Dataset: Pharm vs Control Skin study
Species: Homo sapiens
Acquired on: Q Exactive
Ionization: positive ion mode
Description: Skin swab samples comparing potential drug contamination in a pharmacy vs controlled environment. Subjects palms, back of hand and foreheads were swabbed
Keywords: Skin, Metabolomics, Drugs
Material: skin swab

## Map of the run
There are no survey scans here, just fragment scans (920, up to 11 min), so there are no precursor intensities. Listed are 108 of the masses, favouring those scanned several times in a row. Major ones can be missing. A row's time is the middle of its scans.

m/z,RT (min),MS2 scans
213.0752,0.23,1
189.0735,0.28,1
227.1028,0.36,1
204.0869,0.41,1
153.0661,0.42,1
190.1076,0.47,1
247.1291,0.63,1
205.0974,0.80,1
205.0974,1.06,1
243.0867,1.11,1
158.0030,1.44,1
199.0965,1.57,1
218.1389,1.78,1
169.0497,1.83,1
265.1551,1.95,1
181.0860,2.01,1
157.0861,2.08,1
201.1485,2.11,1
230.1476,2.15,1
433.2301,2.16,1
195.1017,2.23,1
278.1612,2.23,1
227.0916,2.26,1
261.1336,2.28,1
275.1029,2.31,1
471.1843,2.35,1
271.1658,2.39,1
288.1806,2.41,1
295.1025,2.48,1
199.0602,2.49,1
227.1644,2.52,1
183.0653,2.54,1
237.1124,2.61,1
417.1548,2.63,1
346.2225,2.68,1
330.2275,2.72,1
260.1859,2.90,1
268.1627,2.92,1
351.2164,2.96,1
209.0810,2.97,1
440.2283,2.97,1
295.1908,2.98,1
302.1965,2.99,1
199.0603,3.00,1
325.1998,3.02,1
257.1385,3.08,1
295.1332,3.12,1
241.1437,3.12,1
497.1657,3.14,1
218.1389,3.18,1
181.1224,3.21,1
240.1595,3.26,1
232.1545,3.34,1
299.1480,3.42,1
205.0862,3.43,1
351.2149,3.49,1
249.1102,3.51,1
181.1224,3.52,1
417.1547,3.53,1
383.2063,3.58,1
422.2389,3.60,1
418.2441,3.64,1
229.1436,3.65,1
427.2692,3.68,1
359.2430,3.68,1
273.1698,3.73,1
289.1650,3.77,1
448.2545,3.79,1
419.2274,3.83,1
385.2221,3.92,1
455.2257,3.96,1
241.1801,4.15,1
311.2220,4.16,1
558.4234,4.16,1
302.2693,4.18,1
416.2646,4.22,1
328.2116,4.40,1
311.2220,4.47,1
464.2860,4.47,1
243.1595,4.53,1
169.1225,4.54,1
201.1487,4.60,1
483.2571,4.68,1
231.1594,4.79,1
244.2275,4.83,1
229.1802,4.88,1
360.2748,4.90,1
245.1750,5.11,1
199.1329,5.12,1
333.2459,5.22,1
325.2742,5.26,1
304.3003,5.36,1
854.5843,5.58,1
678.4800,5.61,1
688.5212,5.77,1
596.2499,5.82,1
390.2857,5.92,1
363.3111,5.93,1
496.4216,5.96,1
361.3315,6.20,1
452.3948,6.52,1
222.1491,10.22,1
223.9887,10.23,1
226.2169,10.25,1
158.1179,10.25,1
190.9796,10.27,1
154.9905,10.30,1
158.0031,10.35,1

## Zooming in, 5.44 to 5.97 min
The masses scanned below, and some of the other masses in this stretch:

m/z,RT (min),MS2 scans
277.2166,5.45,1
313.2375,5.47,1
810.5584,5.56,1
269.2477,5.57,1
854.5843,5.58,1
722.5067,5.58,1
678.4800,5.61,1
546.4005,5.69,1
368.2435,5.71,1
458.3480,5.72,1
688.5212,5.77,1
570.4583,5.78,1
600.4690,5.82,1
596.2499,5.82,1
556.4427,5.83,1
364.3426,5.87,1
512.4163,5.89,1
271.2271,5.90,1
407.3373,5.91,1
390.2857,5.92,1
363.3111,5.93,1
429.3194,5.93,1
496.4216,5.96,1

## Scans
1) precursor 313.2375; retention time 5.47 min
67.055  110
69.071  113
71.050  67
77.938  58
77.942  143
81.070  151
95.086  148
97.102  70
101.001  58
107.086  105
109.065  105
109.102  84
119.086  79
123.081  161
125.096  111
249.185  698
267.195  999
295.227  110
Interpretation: The ion is C18H33O4+.
Fragment ions:
67.055 = C5H7+
69.071 = C5H9+
71.050 = C4H7O+
81.070 = C6H9+
95.086 = C7H11+
97.102 = C7H13+
107.086 = C8H11+
109.065 = C7H9O+
109.102 = C8H13+
119.086 = C9H11+
123.081 = C8H11O+
125.096 = C8H13O+
249.185 = C16H25O2+
267.195 = C16H27O3+
295.227 = C18H31O3+

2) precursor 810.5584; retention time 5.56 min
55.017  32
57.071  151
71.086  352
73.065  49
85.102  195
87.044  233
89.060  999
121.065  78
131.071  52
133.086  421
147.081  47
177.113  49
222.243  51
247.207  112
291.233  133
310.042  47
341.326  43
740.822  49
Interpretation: C41H80NO14+; most likely C41H76O14 as [M+NH4]+. No structure assigned. Class: Phenol ethers.
Fragment ions:
57.071 = C4H9+
71.086 = C5H11+
73.065 = C4H9O+
85.102 = C6H13+
87.044 = C4H7O2+
89.060 = C4H9O2+
121.065 = C8H9O+
131.071 = C6H11O3+
133.086 = C6H13O3+
147.081 = C10H11O+
177.113 = C8H17O4+
247.207 = C17H27O+
Structure candidates for C41H76O14 [M+NH4]+, most likely first:
CCCCCCCCCc1ccc(OCCOCCOCCOCCOCCOCCOCCOCCOCCOCCOCCOCCOCCO)cc1 0.46
CCCCCCC(C)(C)c1ccc(OCCOCCOCCOCCOCCOCCOCCOCCOCCOCCOCCOCCOCCO)cc1 0.07
CCC(C)CCC(CC)c1ccc(OCCOCCOCCOCCOCCOCCOCCOCCOCCOCCOCCOCCOCCO)cc1 0.05
CCCCCC(C)(CC)c1ccc(OCCOCCOCCOCCOCCOCCOCCOCCOCCOCCOCCOCCOCCO)cc1 0.04
something else 0.38

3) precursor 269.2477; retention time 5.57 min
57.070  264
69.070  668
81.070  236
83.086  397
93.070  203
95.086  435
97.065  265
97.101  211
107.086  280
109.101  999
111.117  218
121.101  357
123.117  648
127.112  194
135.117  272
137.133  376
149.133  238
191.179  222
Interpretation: C17H33O2+; most likely C17H32O2 as [M+H]+. No structure assigned.
Fragment ions:
57.070 = C4H9+
69.070 = C5H9+
81.070 = C6H9+
83.086 = C6H11+
93.070 = C7H9+
95.086 = C7H11+
97.065 = C6H9O+
97.101 = C7H13+
107.086 = C8H11+
109.101 = C8H13+
111.117 = C8H15+
121.101 = C9H13+
123.117 = C9H15+
127.112 = C8H15O+
135.117 = C10H15+
137.133 = C10H17+
191.179 = C14H23+
Structure candidates for C17H32O2 [M+H]+, most likely first:
CC(O)CC1C(C)(O)CCC2C(C)(C)CCCC21C 0.16
something else 0.84

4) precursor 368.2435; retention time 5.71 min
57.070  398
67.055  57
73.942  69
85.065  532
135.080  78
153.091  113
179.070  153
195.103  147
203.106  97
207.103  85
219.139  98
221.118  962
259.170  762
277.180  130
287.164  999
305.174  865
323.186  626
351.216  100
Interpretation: The ion is C20H34NO5+.
Fragment ions:
57.070 = C4H9+
67.055 = C5H7+
85.065 = C5H9O+
135.080 = C9H11O+
153.091 = C9H13O2+
179.070 = C10H11O3+
195.103 = C11H15O3+
219.139 = C14H19O2+
221.118 = C13H17O3+
259.170 = C17H23O2+
277.180 = C17H25O3+
287.164 = C18H23O3+
305.174 = C18H25O4+
323.186 = C18H27O5+
351.216 = C20H31O5+

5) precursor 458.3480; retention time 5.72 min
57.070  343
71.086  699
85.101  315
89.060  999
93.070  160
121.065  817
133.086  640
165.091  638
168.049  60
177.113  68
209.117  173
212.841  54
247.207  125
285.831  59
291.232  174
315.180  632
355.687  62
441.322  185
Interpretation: The ion is C25H48NO6+. Class: Benzene and substituted derivatives.
Fragment ions:
57.070 = C4H9+
71.086 = C5H11+
85.101 = C6H13+
93.070 = C7H9+
121.065 = C8H9O+
165.091 = C10H13O2+
209.117 = C12H17O3+
247.207 = C17H27O+
315.180 = C16H27O6+
441.322 = C25H45O6+

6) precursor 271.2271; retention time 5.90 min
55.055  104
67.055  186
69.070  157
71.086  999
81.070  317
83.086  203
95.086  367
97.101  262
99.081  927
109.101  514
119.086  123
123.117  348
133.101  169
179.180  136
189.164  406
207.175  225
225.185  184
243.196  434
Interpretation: C16H31O3+; most likely C16H30O3 as [M+H]+. No structure assigned. Class: Fatty Acyls.
Fragment ions:
55.055 = C4H7+
67.055 = C5H7+
69.070 = C5H9+
71.086 = C5H11+
81.070 = C6H9+
83.086 = C6H11+
95.086 = C7H11+
97.101 = C7H13+
99.081 = C6H11O+
109.101 = C8H13+
119.086 = C9H11+
123.117 = C9H15+
133.101 = C10H13+
179.180 = C13H23+
189.164 = C14H21+
207.175 = C14H23O+
225.185 = C14H25O2+
243.196 = C14H27O3+
Structure candidates for C16H30O3 [M+H]+, most likely first:
ethyl 9-oxotetradecanoate, CCCCCC(=O)CCCCCCCC(=O)OCC 0.49
something else 0.51

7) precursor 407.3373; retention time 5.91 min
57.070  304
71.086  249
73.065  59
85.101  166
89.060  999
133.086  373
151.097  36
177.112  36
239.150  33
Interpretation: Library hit: Laureth-5; C22H46O6; [M+H]+; CCCCCCCCCCCCOCCOCCOCCOCCOCCO. The spectrum does not place double bonds or branches. Belongs to Organooxygen compounds.
Fragment ions:
57.070 = C4H9+
71.086 = C5H11+
73.065 = C4H9O+
85.101 = C6H13+
151.097 = C6H15O4+
239.150 = C10H23O6+

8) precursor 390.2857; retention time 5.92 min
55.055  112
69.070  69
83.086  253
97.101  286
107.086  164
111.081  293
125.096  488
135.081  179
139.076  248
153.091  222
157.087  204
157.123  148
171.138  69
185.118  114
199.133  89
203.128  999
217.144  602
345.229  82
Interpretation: C20H40NO6+; most likely C20H36O6 as [M+NH4]+. No structure assigned. Class: Fatty Acyls.
Fragment ions:
55.055 = C4H7+
69.070 = C5H9+
83.086 = C6H11+
97.101 = C7H13+
107.086 = C8H11+
111.081 = C7H11O+
125.096 = C8H13O+
135.081 = C9H11O+
139.076 = C8H11O2+
153.091 = C9H13O2+
157.087 = C8H13O3+
157.123 = C9H17O2+
171.138 = C10H19O2+
185.118 = C10H17O3+
199.133 = C11H19O3+
203.128 = C10H19O4+
217.144 = C11H21O4+

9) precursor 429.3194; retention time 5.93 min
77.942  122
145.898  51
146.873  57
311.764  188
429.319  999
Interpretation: Appears at about the same time as scan 7, and together they fit one molecule, C22H46O6, as [M+H]+ there and [M+Na]+ here. That would make the ion C22H46NaO6+.

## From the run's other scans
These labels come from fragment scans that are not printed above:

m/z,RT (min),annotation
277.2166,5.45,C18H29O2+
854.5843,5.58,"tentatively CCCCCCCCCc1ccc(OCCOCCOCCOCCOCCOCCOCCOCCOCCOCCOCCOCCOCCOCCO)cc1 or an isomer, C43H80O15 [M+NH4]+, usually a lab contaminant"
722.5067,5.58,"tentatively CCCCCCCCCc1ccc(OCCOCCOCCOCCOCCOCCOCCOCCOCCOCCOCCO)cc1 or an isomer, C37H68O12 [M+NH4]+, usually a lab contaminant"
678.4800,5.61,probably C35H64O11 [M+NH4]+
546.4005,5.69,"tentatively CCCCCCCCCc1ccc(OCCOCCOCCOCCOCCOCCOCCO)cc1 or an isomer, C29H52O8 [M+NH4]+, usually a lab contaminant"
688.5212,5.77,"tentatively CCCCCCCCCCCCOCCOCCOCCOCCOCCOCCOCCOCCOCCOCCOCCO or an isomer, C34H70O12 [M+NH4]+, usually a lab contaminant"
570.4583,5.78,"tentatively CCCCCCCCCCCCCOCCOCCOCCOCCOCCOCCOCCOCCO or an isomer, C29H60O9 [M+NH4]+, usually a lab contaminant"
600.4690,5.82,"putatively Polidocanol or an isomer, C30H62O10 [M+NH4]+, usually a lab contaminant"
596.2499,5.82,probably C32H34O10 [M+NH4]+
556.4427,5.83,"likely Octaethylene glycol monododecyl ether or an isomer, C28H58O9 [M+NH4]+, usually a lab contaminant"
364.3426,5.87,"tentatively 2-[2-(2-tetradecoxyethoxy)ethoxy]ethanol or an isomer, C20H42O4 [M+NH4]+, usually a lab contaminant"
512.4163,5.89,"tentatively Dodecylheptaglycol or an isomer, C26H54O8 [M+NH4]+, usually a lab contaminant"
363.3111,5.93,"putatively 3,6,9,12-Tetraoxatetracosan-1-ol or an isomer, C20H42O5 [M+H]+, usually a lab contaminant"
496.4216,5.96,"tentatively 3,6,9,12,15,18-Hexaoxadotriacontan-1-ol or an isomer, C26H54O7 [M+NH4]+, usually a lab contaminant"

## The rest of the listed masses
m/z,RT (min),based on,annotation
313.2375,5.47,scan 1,C18H33O4+
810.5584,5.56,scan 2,probably C41H76O14 [M+NH4]+
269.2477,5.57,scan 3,probably C17H32O2 [M+H]+
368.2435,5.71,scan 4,C20H34NO5+
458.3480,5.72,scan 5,C25H48NO6+
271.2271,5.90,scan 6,probably C16H30O3 [M+H]+
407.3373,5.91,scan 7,"putatively Laureth-5 or an isomer, C22H46O6 [M+H]+, usually a lab contaminant"
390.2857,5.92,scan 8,probably C20H36O6 [M+NH4]+
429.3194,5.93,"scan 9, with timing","probably [M+Na]+ of the molecule that gives 407.3373 (putatively Laureth-5 or an isomer), usually a lab contaminant"

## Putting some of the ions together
- At 5.91 min, 2 masses probably come from one molecule, putatively Laureth-5 or an isomer (C22H46O6), usually a lab contaminant: 407.3373 [M+H]+ and 429.3194 [M+Na]+.